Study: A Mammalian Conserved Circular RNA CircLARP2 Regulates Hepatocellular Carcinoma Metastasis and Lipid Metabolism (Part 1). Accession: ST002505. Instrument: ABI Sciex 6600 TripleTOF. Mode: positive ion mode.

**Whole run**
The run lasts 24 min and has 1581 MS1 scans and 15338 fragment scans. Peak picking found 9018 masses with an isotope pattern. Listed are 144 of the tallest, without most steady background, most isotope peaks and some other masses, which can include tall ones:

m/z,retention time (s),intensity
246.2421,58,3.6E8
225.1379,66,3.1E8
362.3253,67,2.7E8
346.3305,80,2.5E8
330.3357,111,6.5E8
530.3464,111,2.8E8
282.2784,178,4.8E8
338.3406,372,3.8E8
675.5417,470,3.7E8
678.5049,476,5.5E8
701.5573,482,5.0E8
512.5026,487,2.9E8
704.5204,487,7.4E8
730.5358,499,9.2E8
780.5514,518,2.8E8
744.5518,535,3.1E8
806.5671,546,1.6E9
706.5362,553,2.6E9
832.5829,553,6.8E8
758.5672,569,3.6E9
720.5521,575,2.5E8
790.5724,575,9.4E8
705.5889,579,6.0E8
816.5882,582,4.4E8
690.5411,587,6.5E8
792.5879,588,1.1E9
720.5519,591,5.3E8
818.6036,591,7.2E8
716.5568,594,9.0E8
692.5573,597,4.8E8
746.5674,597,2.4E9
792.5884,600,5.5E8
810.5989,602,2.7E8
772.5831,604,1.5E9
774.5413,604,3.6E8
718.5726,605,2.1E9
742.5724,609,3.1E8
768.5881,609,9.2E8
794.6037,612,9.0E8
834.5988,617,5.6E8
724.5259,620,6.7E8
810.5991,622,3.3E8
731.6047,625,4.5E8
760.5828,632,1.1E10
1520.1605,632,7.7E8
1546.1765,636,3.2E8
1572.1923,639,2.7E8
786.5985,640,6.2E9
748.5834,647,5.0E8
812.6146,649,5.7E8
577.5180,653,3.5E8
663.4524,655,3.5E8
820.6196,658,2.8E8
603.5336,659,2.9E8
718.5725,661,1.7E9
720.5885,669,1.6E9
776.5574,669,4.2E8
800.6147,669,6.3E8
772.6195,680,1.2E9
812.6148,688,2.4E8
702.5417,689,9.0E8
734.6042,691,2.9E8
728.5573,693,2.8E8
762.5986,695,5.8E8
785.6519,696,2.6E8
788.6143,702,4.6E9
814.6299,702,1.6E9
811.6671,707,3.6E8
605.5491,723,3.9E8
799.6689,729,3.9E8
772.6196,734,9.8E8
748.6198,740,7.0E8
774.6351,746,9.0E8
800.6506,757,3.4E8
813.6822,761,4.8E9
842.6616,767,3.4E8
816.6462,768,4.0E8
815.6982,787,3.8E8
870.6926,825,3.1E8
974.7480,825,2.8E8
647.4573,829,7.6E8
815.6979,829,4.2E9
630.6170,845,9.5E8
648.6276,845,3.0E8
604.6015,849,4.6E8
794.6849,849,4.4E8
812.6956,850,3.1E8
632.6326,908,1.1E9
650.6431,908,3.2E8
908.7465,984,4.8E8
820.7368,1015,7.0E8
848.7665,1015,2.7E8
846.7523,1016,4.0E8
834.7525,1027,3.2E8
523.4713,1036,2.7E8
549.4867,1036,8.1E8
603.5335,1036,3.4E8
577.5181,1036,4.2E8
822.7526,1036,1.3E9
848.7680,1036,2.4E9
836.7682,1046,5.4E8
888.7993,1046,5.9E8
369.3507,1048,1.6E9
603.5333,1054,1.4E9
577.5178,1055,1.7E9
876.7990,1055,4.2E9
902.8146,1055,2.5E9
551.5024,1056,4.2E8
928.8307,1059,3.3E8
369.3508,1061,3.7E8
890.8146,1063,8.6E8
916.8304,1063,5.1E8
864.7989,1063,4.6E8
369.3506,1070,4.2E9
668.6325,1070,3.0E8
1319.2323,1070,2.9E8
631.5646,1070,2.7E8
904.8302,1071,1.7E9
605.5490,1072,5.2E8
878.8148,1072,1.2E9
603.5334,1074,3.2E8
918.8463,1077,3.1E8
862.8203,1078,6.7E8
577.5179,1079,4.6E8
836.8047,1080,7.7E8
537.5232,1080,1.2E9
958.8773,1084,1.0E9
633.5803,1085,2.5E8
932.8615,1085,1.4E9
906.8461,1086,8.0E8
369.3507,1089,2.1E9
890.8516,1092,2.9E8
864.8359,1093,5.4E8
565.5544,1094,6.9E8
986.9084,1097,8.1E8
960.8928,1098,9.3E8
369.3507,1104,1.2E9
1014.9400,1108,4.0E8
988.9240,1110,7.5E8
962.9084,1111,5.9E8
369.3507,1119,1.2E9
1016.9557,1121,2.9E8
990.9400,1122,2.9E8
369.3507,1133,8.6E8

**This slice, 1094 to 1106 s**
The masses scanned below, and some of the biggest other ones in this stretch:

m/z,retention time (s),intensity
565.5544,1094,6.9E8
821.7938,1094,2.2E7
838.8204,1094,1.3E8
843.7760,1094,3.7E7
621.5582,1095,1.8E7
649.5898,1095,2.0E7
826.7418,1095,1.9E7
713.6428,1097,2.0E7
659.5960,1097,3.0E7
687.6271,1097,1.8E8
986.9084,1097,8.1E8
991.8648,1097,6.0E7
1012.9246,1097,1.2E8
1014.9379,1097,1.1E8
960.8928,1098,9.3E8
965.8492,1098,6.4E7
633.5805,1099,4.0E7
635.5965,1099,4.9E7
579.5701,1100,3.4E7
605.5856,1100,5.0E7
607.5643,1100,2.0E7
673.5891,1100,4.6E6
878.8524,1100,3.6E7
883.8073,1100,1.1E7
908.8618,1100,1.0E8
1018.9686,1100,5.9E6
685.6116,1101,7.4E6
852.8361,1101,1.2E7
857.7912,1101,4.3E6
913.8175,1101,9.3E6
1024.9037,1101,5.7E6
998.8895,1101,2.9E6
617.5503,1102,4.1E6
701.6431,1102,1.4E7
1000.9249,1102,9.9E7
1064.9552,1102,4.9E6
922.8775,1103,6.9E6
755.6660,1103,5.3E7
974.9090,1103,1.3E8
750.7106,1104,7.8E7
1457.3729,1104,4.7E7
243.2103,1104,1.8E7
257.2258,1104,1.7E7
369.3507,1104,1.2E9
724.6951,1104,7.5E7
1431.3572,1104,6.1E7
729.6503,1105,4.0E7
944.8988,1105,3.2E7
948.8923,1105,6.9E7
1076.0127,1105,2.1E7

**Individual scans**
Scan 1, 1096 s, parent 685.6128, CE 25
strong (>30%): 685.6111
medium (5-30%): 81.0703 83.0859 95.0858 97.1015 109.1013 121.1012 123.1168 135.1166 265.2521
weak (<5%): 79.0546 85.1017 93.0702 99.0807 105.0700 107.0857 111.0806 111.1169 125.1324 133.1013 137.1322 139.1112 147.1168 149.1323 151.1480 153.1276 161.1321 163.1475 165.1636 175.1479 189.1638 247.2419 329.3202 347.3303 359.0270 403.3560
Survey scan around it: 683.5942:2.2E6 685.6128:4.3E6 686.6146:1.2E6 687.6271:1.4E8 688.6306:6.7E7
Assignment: Likely formula C45H82O5 ([M+H-H2O]+, ion C45H81O4+).
Peak formulas, by exact mass:
  79.0546 C6H7+
  81.0703 C6H9+
  83.0859 C6H11+
  85.1017 C6H13+
  93.0702 C7H9+
  95.0858 C7H11+
  97.1015 C7H13+
  99.0807 C6H11O+
  105.0700 C8H9+
  107.0857 C8H11+
  109.1013 C8H13+
  111.0806 C7H11O+
  111.1169 C8H15+
  121.1012 C9H13+
  123.1168 C9H15+
  125.1324 C9H17+
  133.1013 C10H13+
  135.1166 C10H15+
  137.1322 C10H17+
  139.1112 C9H15O+
  147.1168 C11H15+
  149.1323 C11H17+
  151.1480 C11H19+
  153.1276 C10H17O+
  161.1321 C12H17+
  163.1475 C12H19+
  165.1636 C12H21+
  175.1479 C13H19+
  189.1638 C14H21+
  247.2419 C18H31+
  265.2521 C18H33O+
  329.3202 C24H41+
  347.3303 C24H43O+
  685.6111 precursor

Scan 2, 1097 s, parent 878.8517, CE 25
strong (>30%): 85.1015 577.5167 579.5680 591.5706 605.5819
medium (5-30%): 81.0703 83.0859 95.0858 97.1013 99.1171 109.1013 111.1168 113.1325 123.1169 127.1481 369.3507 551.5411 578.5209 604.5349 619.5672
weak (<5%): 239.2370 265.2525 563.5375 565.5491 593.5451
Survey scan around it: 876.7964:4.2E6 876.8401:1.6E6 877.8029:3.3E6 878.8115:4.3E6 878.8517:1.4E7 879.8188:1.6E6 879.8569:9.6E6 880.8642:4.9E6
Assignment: Best ion formula, uncertain: C56H112NO5+.

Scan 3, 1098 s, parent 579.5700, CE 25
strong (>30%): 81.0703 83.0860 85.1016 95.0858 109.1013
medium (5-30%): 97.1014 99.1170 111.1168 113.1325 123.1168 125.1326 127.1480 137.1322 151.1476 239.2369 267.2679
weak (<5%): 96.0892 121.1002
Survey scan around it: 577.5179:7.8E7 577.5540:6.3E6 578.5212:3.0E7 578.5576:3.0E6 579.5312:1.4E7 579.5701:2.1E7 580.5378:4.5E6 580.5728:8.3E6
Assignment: Precursor ion composition C38H75O3+; no structure assigned.
Peak formulas, by exact mass:
  81.0703 C6H9+
  83.0860 C6H11+
  85.1016 C6H13+
  95.0858 C7H11+
  97.1014 C7H13+
  99.1170 C7H15+
  109.1013 C8H13+
  111.1168 C8H15+
  113.1325 C8H17+
  123.1168 C9H15+
  125.1326 C9H17+
  127.1480 C9H19+
  137.1322 C10H17+
  151.1476 C11H19+
  239.2369 C16H31O+
  267.2679 C18H35O+

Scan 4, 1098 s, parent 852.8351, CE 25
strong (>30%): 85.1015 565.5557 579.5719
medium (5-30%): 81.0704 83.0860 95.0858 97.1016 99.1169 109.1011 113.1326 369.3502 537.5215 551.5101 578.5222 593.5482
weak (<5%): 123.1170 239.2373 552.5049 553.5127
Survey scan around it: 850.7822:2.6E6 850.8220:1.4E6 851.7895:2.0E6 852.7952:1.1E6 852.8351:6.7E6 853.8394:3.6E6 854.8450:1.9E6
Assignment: Likely formula C54H106O5 ([M+NH4]+, ion C54H110NO5+).
Peak formulas, by exact mass:
  81.0704 C6H9+
  83.0860 C6H11+
  85.1015 C6H13+
  95.0858 C7H11+
  97.1016 C7H13+
  99.1169 C7H15+
  109.1011 C8H13+
  113.1326 C8H17+
  123.1170 C9H15+
  239.2373 C16H31O+
  565.5557 C37H73O3+
  579.5719 C38H75O3+

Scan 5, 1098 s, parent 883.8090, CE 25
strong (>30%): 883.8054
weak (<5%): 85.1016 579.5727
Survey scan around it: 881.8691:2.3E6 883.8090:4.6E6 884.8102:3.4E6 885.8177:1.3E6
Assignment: Best ion formula, uncertain: C56H108NaO5+.
Peak formulas, by exact mass:
  85.1016 C6H13+
  579.5727 C38H75O3+
  883.8054 precursor

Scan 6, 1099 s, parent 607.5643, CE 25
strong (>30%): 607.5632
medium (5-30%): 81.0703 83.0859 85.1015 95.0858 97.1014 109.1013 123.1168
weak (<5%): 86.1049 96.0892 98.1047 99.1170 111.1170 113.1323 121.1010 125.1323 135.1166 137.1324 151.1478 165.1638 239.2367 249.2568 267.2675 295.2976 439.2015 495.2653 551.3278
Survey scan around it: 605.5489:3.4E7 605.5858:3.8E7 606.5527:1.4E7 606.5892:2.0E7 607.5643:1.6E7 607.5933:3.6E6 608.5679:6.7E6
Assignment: Composition C39H75O4+; not identified further.
Peak formulas, by exact mass:
  81.0703 C6H9+
  83.0859 C6H11+
  85.1015 C6H13+
  95.0858 C7H11+
  97.1014 C7H13+
  99.1170 C7H15+
  109.1013 C8H13+
  111.1170 C8H15+
  113.1323 C8H17+
  121.1010 C9H13+
  123.1168 C9H15+
  125.1323 C9H17+
  135.1166 C10H15+
  137.1324 C10H17+
  151.1478 C11H19+
  165.1638 C12H21+
  239.2367 C16H31O+
  607.5632 precursor

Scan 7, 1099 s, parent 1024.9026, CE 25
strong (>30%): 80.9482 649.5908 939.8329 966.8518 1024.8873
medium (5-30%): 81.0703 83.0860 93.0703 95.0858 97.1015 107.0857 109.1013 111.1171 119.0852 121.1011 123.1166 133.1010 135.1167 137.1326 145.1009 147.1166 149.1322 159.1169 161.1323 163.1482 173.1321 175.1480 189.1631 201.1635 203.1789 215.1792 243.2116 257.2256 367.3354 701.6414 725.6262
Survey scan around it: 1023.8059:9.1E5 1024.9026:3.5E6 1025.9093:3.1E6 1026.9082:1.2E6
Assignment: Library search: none. No formula scored well. Small ions: 173.1321 C13H17+, 163.1482 C12H19+, 161.1323 C12H17+, 159.1169 C12H15+, 149.1322 C11H17+, 147.1166 C11H15+, 145.1009 C11H13+, 137.1326 C10H17+, 135.1167 C10H15+, 133.1010 C10H13+, 123.1166 C9H15+, 121.1011 C9H13+, 119.0852 C9H11+, 111.1171 C8H15+, 109.1013 C8H13+, 107.0857 C8H11+, 97.1015 C7H13+, 95.0858 C7H11+, 93.0703 C7H9+, 83.0860 C6H11+, 81.0703 C6H9+.

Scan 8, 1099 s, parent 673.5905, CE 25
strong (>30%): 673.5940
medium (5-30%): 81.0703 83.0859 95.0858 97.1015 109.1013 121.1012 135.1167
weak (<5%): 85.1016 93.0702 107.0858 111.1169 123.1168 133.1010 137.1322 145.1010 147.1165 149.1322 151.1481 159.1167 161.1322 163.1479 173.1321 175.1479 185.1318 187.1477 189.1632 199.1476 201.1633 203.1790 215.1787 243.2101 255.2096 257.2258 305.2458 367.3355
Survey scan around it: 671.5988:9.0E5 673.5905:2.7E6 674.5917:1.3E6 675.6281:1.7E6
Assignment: Formula C47H76O2 ([M+H]+), rings plus double bonds: 10. No structure assigned.
Peak formulas, by exact mass:
  81.0703 C6H9+
  83.0859 C6H11+
  85.1016 C6H13+
  93.0702 C7H9+
  95.0858 C7H11+
  97.1015 C7H13+
  107.0858 C8H11+
  109.1013 C8H13+
  111.1169 C8H15+
  121.1012 C9H13+
  123.1168 C9H15+
  133.1010 C10H13+
  135.1167 C10H15+
  137.1322 C10H17+
  145.1010 C11H13+
  147.1165 C11H15+
  149.1322 C11H17+
  151.1481 C11H19+
  159.1167 C12H15+
  161.1322 C12H17+
  163.1479 C12H19+
  173.1321 C13H17+
  175.1479 C13H19+
  185.1318 C14H17+
  187.1477 C14H19+
  189.1632 C14H21+
  199.1476 C15H19+
  201.1633 C15H21+
  203.1790 C15H23+
  215.1787 C16H23+
  243.2101 C18H27+
  257.2258 C19H29+
  367.3355 C27H43+
  673.5940 precursor

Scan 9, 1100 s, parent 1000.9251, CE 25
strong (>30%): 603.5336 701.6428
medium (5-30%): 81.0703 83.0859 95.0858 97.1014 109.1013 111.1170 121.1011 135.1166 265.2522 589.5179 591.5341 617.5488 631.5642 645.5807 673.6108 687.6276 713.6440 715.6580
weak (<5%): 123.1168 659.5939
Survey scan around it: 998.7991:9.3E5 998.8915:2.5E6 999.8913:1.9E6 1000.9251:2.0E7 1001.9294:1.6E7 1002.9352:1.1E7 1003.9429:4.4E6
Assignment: triacylglycerol; TG 61:3; C64H118O6; [M+NH4]+. Sum composition; the individual chains are not resolved.
Peak formulas, by exact mass:
  81.0703 C6H9+
  83.0859 C6H11+
  95.0858 C7H11+
  97.1014 C7H13+
  109.1013 C8H13+
  111.1170 C8H15+
  121.1011 C9H13+
  123.1168 C9H15+
  135.1166 C10H15+
  265.2522 C18H33O+
  589.5179 C38H69O4+
  591.5341 C38H71O4+
  603.5336 C39H71O4+
  617.5488 C40H73O4+
  645.5807 C42H77O4+
  687.6276 C45H83O4+
  701.6428 C46H85O4+
  713.6440 C47H85O4+

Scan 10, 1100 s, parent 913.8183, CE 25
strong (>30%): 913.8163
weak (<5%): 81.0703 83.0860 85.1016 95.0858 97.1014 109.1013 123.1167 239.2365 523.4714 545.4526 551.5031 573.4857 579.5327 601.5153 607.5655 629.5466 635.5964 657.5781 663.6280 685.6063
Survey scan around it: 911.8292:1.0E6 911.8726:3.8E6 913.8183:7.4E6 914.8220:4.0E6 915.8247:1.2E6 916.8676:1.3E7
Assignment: Likely formula C57H110O6 ([M+Na]+, ion C57H110NaO6+).
Peak formulas, by exact mass:
  81.0703 C6H9+
  83.0860 C6H11+
  85.1016 C6H13+
  95.0858 C7H11+
  97.1014 C7H13+
  109.1013 C8H13+
  123.1167 C9H15+
  239.2365 C16H31O+
  573.4857 C35H66NaO4+
  579.5327 C35H72NaO4+
  601.5153 C37H70NaO4+
  629.5466 C39H74NaO4+
  657.5781 C41H78NaO4+
  913.8163 precursor

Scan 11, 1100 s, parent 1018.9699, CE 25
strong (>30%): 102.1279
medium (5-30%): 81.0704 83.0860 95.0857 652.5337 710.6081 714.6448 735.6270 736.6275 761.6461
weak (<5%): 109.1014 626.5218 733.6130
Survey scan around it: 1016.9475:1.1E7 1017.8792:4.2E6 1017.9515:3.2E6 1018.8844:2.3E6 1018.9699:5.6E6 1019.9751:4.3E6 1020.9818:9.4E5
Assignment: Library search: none. No formula scored well. Small ions: 102.1279 C6H16N+, 95.0857 C7H11+, 83.0860 C6H11+, 81.0704 C6H9+.

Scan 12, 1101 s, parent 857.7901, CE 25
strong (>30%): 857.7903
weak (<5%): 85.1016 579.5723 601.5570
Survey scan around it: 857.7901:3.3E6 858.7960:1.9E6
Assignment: Appears at about the same time as scan 4, and the two masses fit one molecule, C54H106O5, as [M+NH4]+ there and [M+Na]+ here. So this ion is probably C54H106NaO5+.
Peak formulas, by exact mass:
  85.1016 C6H13+
  579.5723 C38H75O3+
  857.7903 precursor

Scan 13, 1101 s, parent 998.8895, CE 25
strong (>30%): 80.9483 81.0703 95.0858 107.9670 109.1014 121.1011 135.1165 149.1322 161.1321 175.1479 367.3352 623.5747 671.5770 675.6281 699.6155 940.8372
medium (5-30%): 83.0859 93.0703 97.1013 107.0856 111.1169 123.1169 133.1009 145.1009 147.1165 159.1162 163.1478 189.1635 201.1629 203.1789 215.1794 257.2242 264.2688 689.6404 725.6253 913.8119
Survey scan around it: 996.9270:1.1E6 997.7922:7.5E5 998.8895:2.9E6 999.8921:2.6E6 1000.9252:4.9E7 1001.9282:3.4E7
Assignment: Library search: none. No formula scored well. Small ions: 163.1478 C12H19+, 161.1321 C12H17+, 149.1322 C11H17+, 147.1165 C11H15+, 145.1009 C11H13+, 135.1165 C10H15+, 133.1009 C10H13+, 123.1169 C9H15+, 121.1011 C9H13+, 111.1169 C8H15+, 109.1014 C8H13+, 107.0856 C8H11+, 97.1013 C7H13+, 95.0858 C7H11+, 93.0703 C7H9+, 83.0859 C6H11+, 81.0703 C6H9+.

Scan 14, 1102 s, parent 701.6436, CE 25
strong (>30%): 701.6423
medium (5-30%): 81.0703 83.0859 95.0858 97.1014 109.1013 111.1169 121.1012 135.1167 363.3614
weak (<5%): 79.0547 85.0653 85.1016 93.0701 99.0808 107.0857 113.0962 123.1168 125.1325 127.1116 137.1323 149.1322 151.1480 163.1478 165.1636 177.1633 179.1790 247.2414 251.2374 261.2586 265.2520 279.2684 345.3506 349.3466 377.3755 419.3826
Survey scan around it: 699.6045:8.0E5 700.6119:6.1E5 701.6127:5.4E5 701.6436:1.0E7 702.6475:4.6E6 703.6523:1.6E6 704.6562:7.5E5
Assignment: Appears at about the same time as scan 9, which has this ion among its fragments, so it may be a piece broken off in the ion source. From this scan alone: Best ion formula, uncertain: C46H85O4+.
Peak formulas, by exact mass:
  79.0547 C6H7+
  81.0703 C6H9+
  83.0859 C6H11+
  85.0653 C5H9O+
  85.1016 C6H13+
  93.0701 C7H9+
  95.0858 C7H11+
  97.1014 C7H13+
  99.0808 C6H11O+
  107.0857 C8H11+
  109.1013 C8H13+
  111.1169 C8H15+
  113.0962 C7H13O+
  121.1012 C9H13+
  123.1168 C9H15+
  125.1325 C9H17+
  127.1116 C8H15O+
  135.1167 C10H15+
  137.1323 C10H17+
  149.1322 C11H17+
  151.1480 C11H19+
  163.1478 C12H19+
  165.1636 C12H21+
  177.1633 C13H21+
  179.1790 C13H23+
  247.2414 C18H31+
  251.2374 C17H31O+
  261.2586 C19H33+
  265.2520 C18H33O+
  279.2684 C19H35O+
  349.3466 C24H45O+
  363.3614 C25H47O+
  701.6423 precursor

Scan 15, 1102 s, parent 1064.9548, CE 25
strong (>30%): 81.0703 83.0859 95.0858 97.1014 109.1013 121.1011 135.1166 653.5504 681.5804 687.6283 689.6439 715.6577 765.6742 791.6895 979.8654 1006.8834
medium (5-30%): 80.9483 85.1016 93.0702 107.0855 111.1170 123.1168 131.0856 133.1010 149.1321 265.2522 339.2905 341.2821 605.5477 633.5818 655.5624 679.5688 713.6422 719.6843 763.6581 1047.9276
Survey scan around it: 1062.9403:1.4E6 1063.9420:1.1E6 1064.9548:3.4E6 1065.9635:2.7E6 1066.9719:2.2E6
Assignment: Composition C69H126NO6+; not identified further. Likely class: Glycerolipids.
Peak formulas, by exact mass:
  81.0703 C6H9+
  83.0859 C6H11+
  85.1016 C6H13+
  93.0702 C7H9+
  95.0858 C7H11+
  97.1014 C7H13+
  107.0855 C8H11+
  109.1013 C8H13+
  111.1170 C8H15+
  121.1011 C9H13+
  123.1168 C9H15+
  131.0856 C10H11+
  133.1010 C10H13+
  135.1166 C10H15+
  149.1321 C11H17+
  265.2522 C18H33O+
  339.2905 C21H39O3+
  633.5818 C41H77O4+
  653.5504 C43H73O4+
  679.5688 C45H75O4+
  681.5804 C45H77O4+
  687.6283 C45H83O4+
  689.6439 C45H85O4+
  763.6581 C51H87O4+
  765.6742 C51H89O4+
  791.6895 C53H91O4+
  1006.8834 C65H116NO6+ (C4H10 lost)

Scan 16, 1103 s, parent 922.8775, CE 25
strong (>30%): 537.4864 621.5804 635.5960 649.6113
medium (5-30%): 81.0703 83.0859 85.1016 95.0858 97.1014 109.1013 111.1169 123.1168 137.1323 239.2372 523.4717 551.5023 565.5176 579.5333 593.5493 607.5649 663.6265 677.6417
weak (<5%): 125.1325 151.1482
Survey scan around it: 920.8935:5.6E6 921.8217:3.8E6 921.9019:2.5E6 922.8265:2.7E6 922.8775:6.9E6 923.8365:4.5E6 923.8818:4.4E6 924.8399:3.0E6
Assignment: Level 3: TG 55:0 | C58H112O6 | [M+NH4]+.
Peak formulas, by exact mass:
  81.0703 C6H9+
  83.0859 C6H11+
  85.1016 C6H13+
  95.0858 C7H11+
  97.1014 C7H13+
  109.1013 C8H13+
  111.1169 C8H15+
  123.1168 C9H15+
  125.1325 C9H17+
  137.1323 C10H17+
  151.1482 C11H19+
  239.2372 C16H31O+
  523.4717 C33H63O4+
  551.5023 C35H67O4+
  593.5493 C38H73O4+
  607.5649 C39H75O4+
  621.5804 C40H77O4+
  635.5960 C41H79O4+

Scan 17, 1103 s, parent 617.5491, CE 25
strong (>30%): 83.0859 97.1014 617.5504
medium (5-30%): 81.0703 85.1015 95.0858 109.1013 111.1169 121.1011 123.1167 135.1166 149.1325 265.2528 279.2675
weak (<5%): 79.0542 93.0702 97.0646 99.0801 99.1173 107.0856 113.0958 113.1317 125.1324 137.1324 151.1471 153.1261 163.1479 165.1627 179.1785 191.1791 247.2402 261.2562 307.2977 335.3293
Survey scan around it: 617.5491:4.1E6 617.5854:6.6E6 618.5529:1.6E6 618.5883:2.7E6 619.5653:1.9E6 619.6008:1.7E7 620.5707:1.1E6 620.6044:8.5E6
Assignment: Best ion formula, uncertain: C40H73O4+. The spectrum may be mixed.
Peak formulas, by exact mass:
  79.0542 C6H7+
  81.0703 C6H9+
  83.0859 C6H11+
  85.1015 C6H13+
  93.0702 C7H9+
  95.0858 C7H11+
  97.0646 C6H9O+
  97.1014 C7H13+
  99.0801 C6H11O+
  99.1173 C7H15+
  107.0856 C8H11+
  109.1013 C8H13+
  111.1169 C8H15+
  113.0958 C7H13O+
  113.1317 C8H17+
  121.1011 C9H13+
  123.1167 C9H15+
  125.1324 C9H17+
  135.1166 C10H15+
  137.1324 C10H17+
  149.1325 C11H17+
  163.1479 C12H19+
  191.1791 C14H23+
  265.2528 C18H33O+
  617.5504 precursor

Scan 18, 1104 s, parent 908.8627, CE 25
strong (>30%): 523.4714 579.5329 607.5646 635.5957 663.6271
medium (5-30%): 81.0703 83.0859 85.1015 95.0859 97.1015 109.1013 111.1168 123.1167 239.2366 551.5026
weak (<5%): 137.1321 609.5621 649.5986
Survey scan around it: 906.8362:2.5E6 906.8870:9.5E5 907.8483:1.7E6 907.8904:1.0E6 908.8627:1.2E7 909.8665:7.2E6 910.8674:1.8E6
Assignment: Comes out with scan 10, and together they fit one molecule, C57H110O6, as [M+Na]+ there and [M+NH4]+ here. Level 3: TG 54:0 | C57H110O6 | [M+NH4]+.
Peak formulas, by exact mass:
  81.0703 C6H9+
  83.0859 C6H11+
  85.1015 C6H13+
  95.0859 C7H11+
  97.1015 C7H13+
  109.1013 C8H13+
  111.1168 C8H15+
  123.1167 C9H15+
  137.1321 C10H17+
  239.2366 C16H31O+
  523.4714 C33H63O4+
  551.5026 C35H67O4+
  607.5646 C39H75O4+
  663.6271 C43H83O4+

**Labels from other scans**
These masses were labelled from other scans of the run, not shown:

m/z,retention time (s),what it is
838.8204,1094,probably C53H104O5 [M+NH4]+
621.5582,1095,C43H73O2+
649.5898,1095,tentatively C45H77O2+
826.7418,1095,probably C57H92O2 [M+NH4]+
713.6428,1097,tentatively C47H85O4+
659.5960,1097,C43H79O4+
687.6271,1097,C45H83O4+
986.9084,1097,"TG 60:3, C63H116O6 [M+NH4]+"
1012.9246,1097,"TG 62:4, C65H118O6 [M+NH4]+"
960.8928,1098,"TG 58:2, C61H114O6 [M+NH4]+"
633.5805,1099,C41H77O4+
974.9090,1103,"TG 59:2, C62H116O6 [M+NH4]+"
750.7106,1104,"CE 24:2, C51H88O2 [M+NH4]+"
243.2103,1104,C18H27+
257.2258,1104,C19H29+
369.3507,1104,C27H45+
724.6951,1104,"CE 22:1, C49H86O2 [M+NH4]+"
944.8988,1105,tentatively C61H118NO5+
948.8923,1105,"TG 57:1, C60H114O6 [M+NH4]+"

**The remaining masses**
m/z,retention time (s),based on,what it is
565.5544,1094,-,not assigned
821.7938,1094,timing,probably [M+H]+ of the molecule that gives 838.8204 (C53H104O5)
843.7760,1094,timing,probably [M+Na]+ of the molecule that gives 838.8204 (C53H104O5)
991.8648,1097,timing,probably [M+Na]+ of the molecule that gives 986.9084 (TG 60:3)
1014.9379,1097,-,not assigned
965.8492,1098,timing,probably [M+Na]+ of the molecule that gives 960.8928 (TG 58:2)
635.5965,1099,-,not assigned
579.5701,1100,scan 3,C38H75O3+
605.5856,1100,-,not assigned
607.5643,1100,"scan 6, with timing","C39H75O4+, probably an in-source fragment of the molecule that gives 908.8618 (TG 54:0)"
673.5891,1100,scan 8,probably C47H76O2 [M+H]+
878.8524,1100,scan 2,tentatively C56H112NO5+
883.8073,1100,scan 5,tentatively C56H108NaO5+
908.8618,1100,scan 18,"TG 54:0, C57H110O6 [M+NH4]+"
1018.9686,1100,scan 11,not assigned
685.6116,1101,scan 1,probably C45H82O5 [M+H-H2O]+
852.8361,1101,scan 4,probably C54H106O5 [M+NH4]+
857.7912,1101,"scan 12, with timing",probably [M+Na]+ of the molecule that gives 852.8361 (C54H106O5)
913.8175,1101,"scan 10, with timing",probably [M+Na]+ of the molecule that gives 908.8618 (TG 54:0)
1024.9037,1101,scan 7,not assigned
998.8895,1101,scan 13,not assigned
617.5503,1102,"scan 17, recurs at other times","tentatively C40H73O4+ (the spectrum may be mixed) (perhaps background, or a peak's tail)"
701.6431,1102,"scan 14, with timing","C46H85O4+, probably an in-source fragment of the molecule that gives 1000.9249 (TG 61:3)"
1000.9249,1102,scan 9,"TG 61:3, C64H118O6 [M+NH4]+"
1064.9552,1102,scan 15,C69H126NO6+
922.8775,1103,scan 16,"TG 55:0, C58H112O6 [M+NH4]+"
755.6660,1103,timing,probably [M+Na]+ of the molecule that gives 750.7106 (CE 24:2)
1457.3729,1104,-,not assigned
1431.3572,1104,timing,probably [2M+NH4]+ of the molecule that gives 724.6951 (CE 22:1)
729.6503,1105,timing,probably [M+Na]+ of the molecule that gives 724.6951 (CE 22:1)
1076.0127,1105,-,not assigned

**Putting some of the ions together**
- At 1094 s, 3 masses probably come from one molecule, C53H104O5: 838.8204 [M+NH4]+, 821.7938 [M+H]+ and 843.7760 [M+Na]+.
- At 1097 s, 2 masses probably come from one molecule, TG 60:3 (C63H116O6): 986.9084 [M+NH4]+ and 991.8648 [M+Na]+.
- At 1098 s, 2 masses probably come from one molecule, TG 58:2 (C61H114O6): 960.8928 [M+NH4]+ and 965.8492 [M+Na]+.
- At 1100 s, 3 masses probably come from one molecule, TG 54:0 (C57H110O6): 908.8618 [M+NH4]+, 913.8175 [M+Na]+ and 607.5643 fragment.
- At 1101 s, 2 masses probably come from one molecule, C54H106O5: 852.8361 [M+NH4]+ and 857.7912 [M+Na]+.
- At 1102 s, 2 masses probably come from one molecule, TG 61:3 (C64H118O6): 1000.9249 [M+NH4]+ and 701.6431 fragment.
- At 1104 s, 2 masses probably come from one molecule, CE 24:2 (C51H88O2): 750.7106 [M+NH4]+ and 755.6660 [M+Na]+.
- At 1104 s, 3 masses probably come from one molecule, CE 22:1 (C49H86O2): 724.6951 [M+NH4]+, 729.6503 [M+Na]+ and 1431.3572 [2M+NH4]+.